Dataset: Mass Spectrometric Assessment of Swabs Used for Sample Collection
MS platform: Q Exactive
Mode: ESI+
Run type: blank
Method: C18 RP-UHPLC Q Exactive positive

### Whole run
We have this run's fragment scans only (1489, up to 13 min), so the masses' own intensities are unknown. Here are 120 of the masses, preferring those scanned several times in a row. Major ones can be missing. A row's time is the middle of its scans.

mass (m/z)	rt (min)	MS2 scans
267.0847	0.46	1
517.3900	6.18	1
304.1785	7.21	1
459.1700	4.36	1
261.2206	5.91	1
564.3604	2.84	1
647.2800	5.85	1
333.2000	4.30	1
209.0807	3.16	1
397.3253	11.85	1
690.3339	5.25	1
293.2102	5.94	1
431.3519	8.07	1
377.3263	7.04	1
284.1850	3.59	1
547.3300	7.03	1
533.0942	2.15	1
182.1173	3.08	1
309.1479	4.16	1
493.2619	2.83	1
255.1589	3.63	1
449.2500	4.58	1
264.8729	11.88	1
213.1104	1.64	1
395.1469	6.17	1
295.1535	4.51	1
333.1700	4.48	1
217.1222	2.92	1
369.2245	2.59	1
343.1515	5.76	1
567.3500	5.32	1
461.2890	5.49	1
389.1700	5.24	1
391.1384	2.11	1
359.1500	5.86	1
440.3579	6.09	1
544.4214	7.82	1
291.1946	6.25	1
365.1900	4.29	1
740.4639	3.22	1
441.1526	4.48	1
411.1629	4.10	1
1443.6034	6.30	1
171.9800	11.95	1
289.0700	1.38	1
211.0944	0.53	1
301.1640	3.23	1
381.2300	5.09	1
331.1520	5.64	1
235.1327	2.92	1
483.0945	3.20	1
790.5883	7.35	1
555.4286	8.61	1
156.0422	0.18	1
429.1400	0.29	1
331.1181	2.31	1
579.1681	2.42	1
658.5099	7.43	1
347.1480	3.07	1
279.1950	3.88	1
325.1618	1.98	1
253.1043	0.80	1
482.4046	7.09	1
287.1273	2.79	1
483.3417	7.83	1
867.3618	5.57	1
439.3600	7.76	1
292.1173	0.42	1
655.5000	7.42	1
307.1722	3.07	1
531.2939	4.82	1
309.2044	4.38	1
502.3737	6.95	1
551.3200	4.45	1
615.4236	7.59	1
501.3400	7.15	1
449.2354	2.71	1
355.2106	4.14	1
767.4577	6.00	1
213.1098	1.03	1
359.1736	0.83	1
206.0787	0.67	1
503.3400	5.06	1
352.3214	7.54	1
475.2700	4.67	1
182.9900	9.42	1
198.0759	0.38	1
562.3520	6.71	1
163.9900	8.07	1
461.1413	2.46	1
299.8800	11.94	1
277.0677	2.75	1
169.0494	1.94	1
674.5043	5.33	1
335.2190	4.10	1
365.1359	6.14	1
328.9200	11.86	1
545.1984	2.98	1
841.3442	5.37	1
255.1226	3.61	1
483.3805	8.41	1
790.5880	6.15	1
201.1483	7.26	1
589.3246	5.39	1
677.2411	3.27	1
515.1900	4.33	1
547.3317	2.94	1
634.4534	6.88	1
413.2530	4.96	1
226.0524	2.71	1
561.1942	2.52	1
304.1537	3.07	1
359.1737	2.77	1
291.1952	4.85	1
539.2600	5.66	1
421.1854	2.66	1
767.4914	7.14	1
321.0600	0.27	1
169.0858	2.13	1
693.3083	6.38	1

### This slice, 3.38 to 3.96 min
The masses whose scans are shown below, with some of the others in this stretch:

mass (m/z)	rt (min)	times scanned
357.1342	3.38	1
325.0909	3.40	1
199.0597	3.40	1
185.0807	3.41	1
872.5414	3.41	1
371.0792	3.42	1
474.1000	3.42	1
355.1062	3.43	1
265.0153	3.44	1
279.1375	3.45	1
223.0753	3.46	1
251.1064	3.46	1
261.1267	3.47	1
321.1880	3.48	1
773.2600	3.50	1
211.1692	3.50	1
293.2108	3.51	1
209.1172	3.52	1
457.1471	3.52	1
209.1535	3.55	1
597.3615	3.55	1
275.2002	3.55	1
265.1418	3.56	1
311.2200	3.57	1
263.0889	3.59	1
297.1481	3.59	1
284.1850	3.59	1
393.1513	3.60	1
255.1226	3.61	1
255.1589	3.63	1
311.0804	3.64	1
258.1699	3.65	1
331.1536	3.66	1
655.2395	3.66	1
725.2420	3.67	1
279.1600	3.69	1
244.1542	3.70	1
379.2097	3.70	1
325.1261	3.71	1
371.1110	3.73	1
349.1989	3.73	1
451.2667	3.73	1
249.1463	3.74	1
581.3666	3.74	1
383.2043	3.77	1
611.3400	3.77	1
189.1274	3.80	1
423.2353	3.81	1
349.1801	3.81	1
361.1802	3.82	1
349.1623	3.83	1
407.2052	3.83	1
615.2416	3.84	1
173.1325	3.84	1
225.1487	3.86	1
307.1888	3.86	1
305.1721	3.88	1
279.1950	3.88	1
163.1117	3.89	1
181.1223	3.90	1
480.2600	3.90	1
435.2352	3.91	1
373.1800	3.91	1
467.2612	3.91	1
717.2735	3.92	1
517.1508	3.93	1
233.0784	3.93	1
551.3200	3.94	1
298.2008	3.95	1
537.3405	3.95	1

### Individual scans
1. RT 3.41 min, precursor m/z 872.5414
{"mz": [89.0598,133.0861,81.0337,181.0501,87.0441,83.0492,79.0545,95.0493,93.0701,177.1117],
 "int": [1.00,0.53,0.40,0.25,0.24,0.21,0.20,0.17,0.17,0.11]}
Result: [M+NH4]+ of C38H78O20; best candidate, uncertain: OCCOCCOCCOCCOCCOCCOCCOCCOCCOCCOCCOCCOCCOCCOCCOCCOCCOCCOCCO. Likely class: Organooxygen compounds. This scan alone may not settle the call.
Chance of each structure for C38H78O20 [M+NH4]+: OCCOCCOCCOCCOCCOCCOCCOCCOCCOCCOCCOCCOCCOCCOCCOCCOCCOCCOCCO 68%; not listed 32%
Peaks: 79.0545: C6H7+; 81.0337: C5H5O+; 83.0492: C5H7O+; 87.0441: C4H7O2+; 89.0598: C4H9O2+; 93.0701: C7H9+; 95.0493: C6H7O+; 133.0861: C6H13O3+; 177.1117: C8H17O4+; 181.0501: C9H9O4+

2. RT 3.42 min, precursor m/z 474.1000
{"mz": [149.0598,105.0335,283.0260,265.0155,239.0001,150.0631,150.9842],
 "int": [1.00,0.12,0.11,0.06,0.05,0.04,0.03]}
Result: Formula candidates: C26H20NO6S+, score 0.28; C18H24N3O8S2+, score 0.17.

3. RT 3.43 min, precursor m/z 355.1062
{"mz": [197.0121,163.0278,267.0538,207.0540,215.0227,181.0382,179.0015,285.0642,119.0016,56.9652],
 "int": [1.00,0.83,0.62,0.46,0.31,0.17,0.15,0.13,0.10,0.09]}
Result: Likely metal adduct ion.

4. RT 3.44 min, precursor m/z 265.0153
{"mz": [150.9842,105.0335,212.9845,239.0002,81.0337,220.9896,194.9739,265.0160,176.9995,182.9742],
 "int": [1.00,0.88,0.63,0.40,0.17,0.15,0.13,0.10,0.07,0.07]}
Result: Reads as iron adduct ion (FeC11H13O4+).

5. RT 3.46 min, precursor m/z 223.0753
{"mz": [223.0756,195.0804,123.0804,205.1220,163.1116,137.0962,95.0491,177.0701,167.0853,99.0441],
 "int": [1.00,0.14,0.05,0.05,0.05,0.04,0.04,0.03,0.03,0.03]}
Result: Likely formula C15H10O2 ([M+H]+, ion C15H11O2+).

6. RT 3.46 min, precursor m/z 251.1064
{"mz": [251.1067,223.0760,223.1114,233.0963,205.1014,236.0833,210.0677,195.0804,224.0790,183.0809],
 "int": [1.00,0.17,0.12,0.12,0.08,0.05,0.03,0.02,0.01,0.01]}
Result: Composition C17H15O2+; not identified further.
Peaks: 183.0809: C13H11O+ (loss of C4H4O); 195.0804: C14H11O+ (loss of C3H4O); 205.1014: C16H13+ (loss of CH2O2); 210.0677: C14H10O2+•; 223.0760: C15H11O2+ (loss of C2H4); 223.1114: C16H15O+ (loss of CO); 233.0963: C17H13O+ (loss of H2O); 236.0833: C16H12O2+•; 251.1067: C17H15O2+ (precursor)

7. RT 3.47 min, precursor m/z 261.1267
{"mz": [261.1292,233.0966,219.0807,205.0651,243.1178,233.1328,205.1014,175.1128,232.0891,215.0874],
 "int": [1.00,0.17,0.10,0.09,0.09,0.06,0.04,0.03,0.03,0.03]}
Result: Composition C19H17O+; not identified further.
Peaks: 205.0651: C15H9O+ (loss of C4H8); 205.1014: C16H13+ (loss of C3H4O); 219.0807: C16H11O+ (loss of C3H6); 232.0891: C17H12O+•; 233.0966: C17H13O+ (loss of C2H4); 233.1328: C18H17+ (loss of CO); 243.1178: C19H15+ (loss of H2O); 261.1292: C19H17O+ (precursor)

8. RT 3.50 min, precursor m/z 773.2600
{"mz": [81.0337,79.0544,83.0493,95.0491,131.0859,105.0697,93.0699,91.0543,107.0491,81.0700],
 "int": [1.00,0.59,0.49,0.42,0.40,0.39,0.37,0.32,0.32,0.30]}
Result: Low-mass fragments fit 131.0859 C10H11+, 105.0697 C8H9+, 93.0699 C7H9+, 91.0543 C7H7+, 83.0493 C5H7O+, 81.0700 C6H9+, 81.0337 C5H5O+, 79.0544 C6H7+.

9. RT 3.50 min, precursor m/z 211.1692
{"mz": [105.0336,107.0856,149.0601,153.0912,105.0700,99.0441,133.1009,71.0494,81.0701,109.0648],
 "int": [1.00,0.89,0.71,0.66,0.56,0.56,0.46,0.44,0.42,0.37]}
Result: Likely formula C13H22O2 ([M+H]+, ion C13H23O2+).
Peaks: 71.0494: C4H7O+; 81.0701: C6H9+; 99.0441: C5H7O2+; 105.0700: C8H9+; 107.0856: C8H11+; 109.0648: C7H9O+; 133.1009: C10H13+; 153.0912: C9H13O2+ (loss of C4H10)

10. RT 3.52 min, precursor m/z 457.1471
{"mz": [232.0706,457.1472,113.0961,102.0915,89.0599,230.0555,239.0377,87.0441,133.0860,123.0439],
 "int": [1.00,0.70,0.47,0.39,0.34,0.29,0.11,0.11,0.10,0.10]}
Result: Likely formula C22H26O9 ([M+Na]+, ion C22H26NaO9+).
Chance of each structure for C22H26O9 [M+Na]+: COc1cc(C(=O)C(CO)Oc2c(OC)cc(C=CCO)cc2OC)cc(OC)c1O (in silico) 9%; COc1cc(C(O)C(CO)Oc2c(OC)cc(C=CCO)cc2OC)cc2c1OCO2 (in silico) 4%; not listed 87%
Peaks: 87.0441: C4H7O2+; 89.0599: C4H9O2+; 113.0961: C7H13O+; 123.0439: C7H7O2+; 133.0860: C6H13O3+; 230.0555: C11H11NaO4+•; 232.0706: C11H13NaO4+•; 239.0377: C5H12NaO9+; 457.1472: C22H26NaO9+ (precursor)

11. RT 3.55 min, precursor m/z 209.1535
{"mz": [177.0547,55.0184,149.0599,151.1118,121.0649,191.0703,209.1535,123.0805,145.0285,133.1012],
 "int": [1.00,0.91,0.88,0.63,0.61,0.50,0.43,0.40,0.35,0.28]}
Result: Composition C13H21O2+; not identified further.
Peaks: 55.0184: C3H3O+; 121.0649: C8H9O+ (loss of C5H12O); 123.0805: C8H11O+ (loss of C5H10O); 133.1012: C10H13+ (loss of C3H8O2); 151.1118: C10H15O+ (loss of C3H6O); 209.1535: C13H21O2+ (precursor)

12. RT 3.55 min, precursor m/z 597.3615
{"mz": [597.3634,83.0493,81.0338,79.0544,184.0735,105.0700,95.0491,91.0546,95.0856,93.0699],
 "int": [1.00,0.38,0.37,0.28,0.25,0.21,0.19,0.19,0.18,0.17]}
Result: Formula candidates: C32H53O10+, score 0.58. Assuming C32H53O10+: fragment formulas: 105.0700 C8H9+, 95.0856 C7H11+, 95.0491 C6H7O+, 93.0699 C7H9+, 91.0546 C7H7+, 83.0493 C5H7O+, 81.0338 C5H5O+, 79.0544 C6H7+.

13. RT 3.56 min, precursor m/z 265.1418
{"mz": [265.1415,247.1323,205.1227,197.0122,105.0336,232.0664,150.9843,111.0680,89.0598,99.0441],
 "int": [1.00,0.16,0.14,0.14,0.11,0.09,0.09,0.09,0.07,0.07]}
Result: Precursor loses H2O to 247.1323. Low-mass fragments fit 89.0598 C4H9O2+.

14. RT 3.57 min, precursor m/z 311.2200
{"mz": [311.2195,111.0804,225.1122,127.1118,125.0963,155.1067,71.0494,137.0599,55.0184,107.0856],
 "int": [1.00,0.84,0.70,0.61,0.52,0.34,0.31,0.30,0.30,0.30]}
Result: Formula candidates: C18H31O4+, score 0.25. Low-mass fragments fit 127.1118 C8H15O+, 125.0963 C8H13O+, 107.0856 C8H11+, 71.0494 C4H7O+, 55.0184 C3H3O+.

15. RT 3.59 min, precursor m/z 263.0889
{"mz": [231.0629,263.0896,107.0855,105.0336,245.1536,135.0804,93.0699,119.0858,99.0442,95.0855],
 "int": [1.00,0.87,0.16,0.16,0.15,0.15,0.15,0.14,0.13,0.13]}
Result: Tentative composition C12H16NaO5+.
Peaks: 93.0699: C7H9+; 95.0855: C7H11+; 99.0442: C5H7O2+; 105.0336: C7H5O+; 107.0855: C8H11+; 119.0858: C9H11+; 135.0804: C9H11O+; 231.0629: C11H12NaO4+ (loss of CH4O); 263.0896: C12H16NaO5+ (precursor)

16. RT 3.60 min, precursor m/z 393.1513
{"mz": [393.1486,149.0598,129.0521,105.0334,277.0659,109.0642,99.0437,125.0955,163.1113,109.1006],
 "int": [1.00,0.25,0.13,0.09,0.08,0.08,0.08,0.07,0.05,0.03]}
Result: Low-mass fragments fit 109.1006 C8H13+.

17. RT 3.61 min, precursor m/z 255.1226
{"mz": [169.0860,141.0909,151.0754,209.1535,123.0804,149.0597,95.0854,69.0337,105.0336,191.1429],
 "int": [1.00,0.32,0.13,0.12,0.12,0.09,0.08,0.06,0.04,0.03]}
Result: Likely formula C13H18O5 ([M+H]+, ion C13H19O5+).
Peaks: 69.0337: C4H5O+; 95.0854: C7H11+; 123.0804: C8H11O+; 141.0909: C8H13O2+; 149.0597: C9H9O2+; 151.0754: C9H11O2+; 169.0860: C9H13O3+ (loss of C4H6O2)

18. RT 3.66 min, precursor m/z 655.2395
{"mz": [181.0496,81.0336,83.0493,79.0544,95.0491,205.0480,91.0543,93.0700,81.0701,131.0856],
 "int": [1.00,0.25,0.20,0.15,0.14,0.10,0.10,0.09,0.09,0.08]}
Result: Low-mass fragments fit 131.0856 C10H11+, 93.0700 C7H9+, 91.0543 C7H7+, 83.0493 C5H7O+, 81.0701 C6H9+, 81.0336 C5H5O+, 79.0544 C6H7+.

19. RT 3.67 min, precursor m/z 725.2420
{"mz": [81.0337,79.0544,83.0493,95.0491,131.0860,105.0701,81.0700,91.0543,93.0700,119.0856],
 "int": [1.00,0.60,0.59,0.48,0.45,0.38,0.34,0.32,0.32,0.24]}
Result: Formula candidates: C37H41O15+, score 0.47. Low-mass fragments fit 131.0860 C10H11+, 119.0856 C9H11+, 105.0701 C8H9+, 93.0700 C7H9+, 91.0543 C7H7+, 83.0493 C5H7O+, 81.0700 C6H9+, 81.0337 C5H5O+, 79.0544 C6H7+.

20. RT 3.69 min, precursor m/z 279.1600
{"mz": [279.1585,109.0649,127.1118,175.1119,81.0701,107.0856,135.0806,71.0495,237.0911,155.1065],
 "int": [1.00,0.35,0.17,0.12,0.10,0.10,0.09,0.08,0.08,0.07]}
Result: Formula candidates: C16H23O4+, score 0.21. Low-mass fragments fit 135.0806 C9H11O+, 109.0649 C7H9O+, 107.0856 C8H11+, 81.0701 C6H9+, 71.0495 C4H7O+.

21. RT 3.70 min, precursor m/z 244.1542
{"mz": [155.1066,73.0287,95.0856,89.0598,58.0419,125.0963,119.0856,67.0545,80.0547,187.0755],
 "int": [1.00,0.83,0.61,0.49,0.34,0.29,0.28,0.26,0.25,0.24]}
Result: Likely formula C12H18O4 ([M+NH4]+, ion C12H22NO4+).
Peaks: 67.0545: C5H7+; 73.0287: C3H5O2+; 89.0598: C4H9O2+; 95.0856: C7H11+; 119.0856: C9H11+; 125.0963: C8H13O+; 155.1066: C9H15O2+ (loss of C3H7NO2)

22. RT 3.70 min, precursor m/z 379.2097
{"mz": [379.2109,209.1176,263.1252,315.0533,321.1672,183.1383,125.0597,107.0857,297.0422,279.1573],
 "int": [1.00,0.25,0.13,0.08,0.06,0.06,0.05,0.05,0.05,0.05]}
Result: Low-mass fragments fit 107.0857 C8H11+.

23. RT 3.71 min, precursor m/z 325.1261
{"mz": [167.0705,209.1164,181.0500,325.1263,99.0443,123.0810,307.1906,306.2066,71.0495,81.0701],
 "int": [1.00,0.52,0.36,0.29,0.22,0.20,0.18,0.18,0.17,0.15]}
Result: Tentative composition C16H21O7+.
Peaks: 71.0495: C4H7O+; 81.0701: C6H9+; 99.0443: C5H7O2+; 123.0810: C8H11O+; 167.0705: C9H11O3+; 181.0500: C9H9O4+; 209.1164: C12H17O3+; 325.1263: C16H21O7+ (precursor)

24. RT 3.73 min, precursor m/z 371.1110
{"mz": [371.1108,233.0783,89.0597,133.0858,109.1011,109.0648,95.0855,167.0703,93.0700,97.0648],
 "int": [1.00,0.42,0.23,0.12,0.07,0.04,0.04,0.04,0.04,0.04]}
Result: Formula candidates: C13H24O10P+, score 0.50. Low-mass fragments fit 109.1011 C8H13+, 97.0648 C6H9O+, 95.0855 C7H11+, 93.0700 C7H9+, 89.0597 C4H9O2+.

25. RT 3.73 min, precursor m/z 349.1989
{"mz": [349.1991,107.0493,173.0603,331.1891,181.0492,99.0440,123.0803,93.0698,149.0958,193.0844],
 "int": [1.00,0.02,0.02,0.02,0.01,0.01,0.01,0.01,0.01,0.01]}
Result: Tentative composition C20H29O5+. This spectrum alone may not be enough to confirm it.
Peaks: 93.0698: C7H9+; 99.0440: C5H7O2+; 107.0493: C7H7O+; 123.0803: C8H11O+; 149.0958: C10H13O+; 173.0603: C11H9O2+; 181.0492: C9H9O4+; 331.1891: C20H27O4+ (loss of H2O); 349.1991: C20H29O5+ (precursor)

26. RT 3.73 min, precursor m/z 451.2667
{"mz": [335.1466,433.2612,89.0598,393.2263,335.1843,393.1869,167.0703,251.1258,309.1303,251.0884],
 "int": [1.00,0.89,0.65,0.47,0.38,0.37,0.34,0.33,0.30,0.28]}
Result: Low-mass fragments fit 89.0598 C4H9O2+.

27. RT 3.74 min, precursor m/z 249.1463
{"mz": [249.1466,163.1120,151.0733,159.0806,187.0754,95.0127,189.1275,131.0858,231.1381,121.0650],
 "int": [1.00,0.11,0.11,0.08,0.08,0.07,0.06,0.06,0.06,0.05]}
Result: Unknown.

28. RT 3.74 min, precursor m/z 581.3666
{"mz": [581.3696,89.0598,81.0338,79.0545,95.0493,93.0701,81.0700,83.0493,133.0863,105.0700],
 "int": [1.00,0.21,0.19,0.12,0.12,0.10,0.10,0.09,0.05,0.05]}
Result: Formula candidates: C32H53O9+, score 0.67. Assuming C32H53O9+: assigned product ions: 105.0700 C8H9+, 95.0493 C6H7O+, 93.0701 C7H9+, 83.0493 C5H7O+, 81.0700 C6H9+, 81.0338 C5H5O+, 79.0545 C6H7+.

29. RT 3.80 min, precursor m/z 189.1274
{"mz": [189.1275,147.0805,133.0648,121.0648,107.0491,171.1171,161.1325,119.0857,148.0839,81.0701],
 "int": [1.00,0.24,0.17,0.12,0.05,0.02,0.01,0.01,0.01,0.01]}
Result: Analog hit: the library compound | Cc1ccc2c(c1)C1(C(C)C)CCC2(C)OO1 | [M+H-H2O]+ | delta -26.0157 | -C2H2. That gives C13H17O+. The link is tentative.
Peaks: 81.0701: C6H9+; 119.0857: C9H11+ (loss of C4H6O); 121.0648: C8H9O+ (loss of C5H8); 133.0648: C9H9O+ (loss of C4H8); 147.0805: C10H11O+ (loss of C3H6); 161.1325: C12H17+ (loss of CO); 171.1171: C13H15+ (loss of H2O); 189.1275: C13H17O+ (precursor)

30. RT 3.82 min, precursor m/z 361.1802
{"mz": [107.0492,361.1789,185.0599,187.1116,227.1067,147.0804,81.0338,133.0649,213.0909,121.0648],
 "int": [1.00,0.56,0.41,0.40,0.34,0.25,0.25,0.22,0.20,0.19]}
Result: Formula candidates: C24H25O3+, score 0.86. Assuming C24H25O3+: fragment formulas: 227.1067 C15H15O2+, 213.0909 C14H13O2+, 187.1116 C13H15O+, 185.0599 C12H9O2+, 147.0804 C10H11O+, 133.0649 C9H9O+, 121.0648 C8H9O+, 107.0492 C7H7O+, 81.0338 C5H5O+.

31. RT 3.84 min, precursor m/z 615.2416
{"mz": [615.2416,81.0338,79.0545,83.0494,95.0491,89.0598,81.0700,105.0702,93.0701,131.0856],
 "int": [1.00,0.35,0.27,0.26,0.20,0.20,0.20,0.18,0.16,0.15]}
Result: Formula candidates: C32H39O12+, score 0.62. If right, neutral C32H38O12, [M+H]+. Assuming C32H39O12+: fragment formulas: 131.0856 C10H11+, 105.0702 C8H9+, 95.0491 C6H7O+, 93.0701 C7H9+, 89.0598 C4H9O2+, 83.0494 C5H7O+, 81.0700 C6H9+, 81.0338 C5H5O+, 79.0545 C6H7+.

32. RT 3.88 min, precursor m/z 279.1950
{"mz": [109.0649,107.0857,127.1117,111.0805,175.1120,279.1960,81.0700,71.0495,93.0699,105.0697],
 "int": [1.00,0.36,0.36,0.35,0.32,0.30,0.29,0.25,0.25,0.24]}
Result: Composition C17H27O3+; not identified further.
Peaks: 71.0495: C4H7O+; 81.0700: C6H9+; 93.0699: C7H9+; 105.0697: C8H9+; 107.0857: C8H11+; 109.0649: C7H9O+; 111.0805: C7H11O+; 127.1117: C8H15O+; 175.1120: C12H15O+; 279.1960: C17H27O3+ (precursor)

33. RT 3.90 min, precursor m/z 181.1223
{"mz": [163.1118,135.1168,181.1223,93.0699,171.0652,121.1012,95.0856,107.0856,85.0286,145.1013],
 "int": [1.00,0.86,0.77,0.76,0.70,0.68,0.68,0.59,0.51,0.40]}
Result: Likely formula C11H16O2 ([M+H]+, ion C11H17O2+).
Chance of each structure for C11H16O2 [M+H]+: Dihydroactinidiolide, CC1(C)CCCC2(C)OC(=O)C=C12 44%; 2-cyclohexyl-2,3-dihydropyran-6-one, O=C1C=CCC(C2CCCCC2)O1 3%; not listed 53%
Peaks: 85.0286: C4H5O2+ (loss of C7H12); 93.0699: C7H9+ (loss of C4H8O2); 95.0856: C7H11+ (loss of C4H6O2); 107.0856: C8H11+ (loss of C3H6O2); 121.1012: C9H13+ (loss of C2H4O2); 135.1168: C10H15+ (loss of CH2O2); 145.1013: C11H13+ (loss of 2 H2O); 163.1118: C11H15O+ (loss of H2O); 181.1223: C11H17O2+ (precursor)

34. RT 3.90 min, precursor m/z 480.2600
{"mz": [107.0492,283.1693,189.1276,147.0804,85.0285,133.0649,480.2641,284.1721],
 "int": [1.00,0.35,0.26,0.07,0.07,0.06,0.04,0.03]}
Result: Putatively 2-[1,7-bis(4-hydroxyphenyl)heptan-3-yloxy]-6-(hydroxymethyl)oxane-3,4,5-triol (C25H34O8, [M+NH4]+): C(CCC(CCc1ccc(O)cc1)OC1OC(CO)C(O)C(O)C1O)Cc1ccc(O)cc1 Isomers are not excluded. Compound class: Phenylpropanoids and polyketides / Diarylheptanoids.
Peaks: 85.0285: C4H5O2+; 107.0492: C7H7O+; 133.0649: C9H9O+; 147.0804: C10H11O+; 189.1276: C13H17O+; 283.1693: C19H23O2+; 480.2641: C25H38NO8+ (precursor)

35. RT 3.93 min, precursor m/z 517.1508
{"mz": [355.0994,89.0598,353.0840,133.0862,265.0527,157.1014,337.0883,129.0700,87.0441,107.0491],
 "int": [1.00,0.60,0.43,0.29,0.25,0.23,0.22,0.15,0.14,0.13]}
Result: Precursor loses C6H10O5 to 355.0994, C6H12O6 to 337.0883. Low-mass fragments fit 157.1014 C12H13+, 133.0862 C6H13O3+, 129.0700 C10H9+, 89.0598 C4H9O2+, 87.0441 C4H7O2+.

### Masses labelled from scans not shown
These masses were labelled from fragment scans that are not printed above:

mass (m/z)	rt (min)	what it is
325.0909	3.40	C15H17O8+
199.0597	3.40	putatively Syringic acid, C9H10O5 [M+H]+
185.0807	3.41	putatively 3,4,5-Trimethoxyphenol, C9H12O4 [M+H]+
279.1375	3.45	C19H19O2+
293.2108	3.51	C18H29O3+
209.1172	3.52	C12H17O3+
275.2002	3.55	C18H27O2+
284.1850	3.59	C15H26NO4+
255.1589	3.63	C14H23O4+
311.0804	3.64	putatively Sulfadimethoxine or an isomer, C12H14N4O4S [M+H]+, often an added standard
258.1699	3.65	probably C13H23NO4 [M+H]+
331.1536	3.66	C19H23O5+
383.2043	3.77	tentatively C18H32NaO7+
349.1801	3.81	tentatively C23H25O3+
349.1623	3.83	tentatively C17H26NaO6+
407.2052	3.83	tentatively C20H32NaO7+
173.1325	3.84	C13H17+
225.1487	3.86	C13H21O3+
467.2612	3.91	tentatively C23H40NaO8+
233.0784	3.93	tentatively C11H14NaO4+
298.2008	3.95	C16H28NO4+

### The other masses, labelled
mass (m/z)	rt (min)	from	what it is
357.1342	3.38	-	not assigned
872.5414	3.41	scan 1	tentatively OCCOCCOCCOCCOCCOCCOCCOCCOCCOCCOCCOCCOCCOCCOCCOCCOCCOCCOCCO, C38H78O20 [M+NH4]+, usually a lab contaminant
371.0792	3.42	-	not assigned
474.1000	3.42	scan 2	not assigned
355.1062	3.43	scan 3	probably a metal adduct ion
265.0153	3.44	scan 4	probably an iron adduct ion
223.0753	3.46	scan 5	probably C15H10O2 [M+H]+
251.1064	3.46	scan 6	C17H15O2+
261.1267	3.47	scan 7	C19H17O+
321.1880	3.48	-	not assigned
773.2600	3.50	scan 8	not assigned
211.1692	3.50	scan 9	probably C13H22O2 [M+H]+
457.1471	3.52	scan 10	probably C22H26O9 [M+Na]+
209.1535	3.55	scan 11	C13H21O2+
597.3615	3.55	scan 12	not assigned
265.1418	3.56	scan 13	not assigned
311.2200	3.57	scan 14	not assigned
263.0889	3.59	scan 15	tentatively C12H16NaO5+
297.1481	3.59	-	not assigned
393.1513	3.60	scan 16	not assigned
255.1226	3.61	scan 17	probably C13H18O5 [M+H]+
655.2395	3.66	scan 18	not assigned
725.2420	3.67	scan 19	not assigned
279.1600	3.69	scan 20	not assigned
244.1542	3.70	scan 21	probably C12H18O4 [M+NH4]+
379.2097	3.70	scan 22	not assigned
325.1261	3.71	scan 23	tentatively C16H21O7+
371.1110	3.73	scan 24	not assigned
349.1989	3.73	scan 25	tentatively C20H29O5+
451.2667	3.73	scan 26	not assigned
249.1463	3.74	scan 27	not assigned
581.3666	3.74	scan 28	not assigned
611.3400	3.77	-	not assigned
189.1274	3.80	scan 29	C13H17O+
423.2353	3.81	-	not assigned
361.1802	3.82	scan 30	not assigned
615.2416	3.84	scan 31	not assigned
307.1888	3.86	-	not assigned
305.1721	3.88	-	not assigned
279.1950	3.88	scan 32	C17H27O3+
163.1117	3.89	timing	probably [M+H-H2O]+ of the molecule that gives 181.1223 (C11H16O2)
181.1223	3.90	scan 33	probably C11H16O2 [M+H]+
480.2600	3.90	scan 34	putatively 2-[1,7-bis(4-hydroxyphenyl)heptan-3-yloxy]-6-(hydroxymethyl)oxane-3,4,5-triol or an isomer, C25H34O8 [M+NH4]+
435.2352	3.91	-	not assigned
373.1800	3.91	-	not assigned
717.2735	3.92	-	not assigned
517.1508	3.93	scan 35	not assigned
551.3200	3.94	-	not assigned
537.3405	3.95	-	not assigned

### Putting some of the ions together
- At 3.90 min, 2 masses probably come from one molecule, C11H16O2: 181.1223 [M+H]+ and 163.1117 [M+H-H2O]+.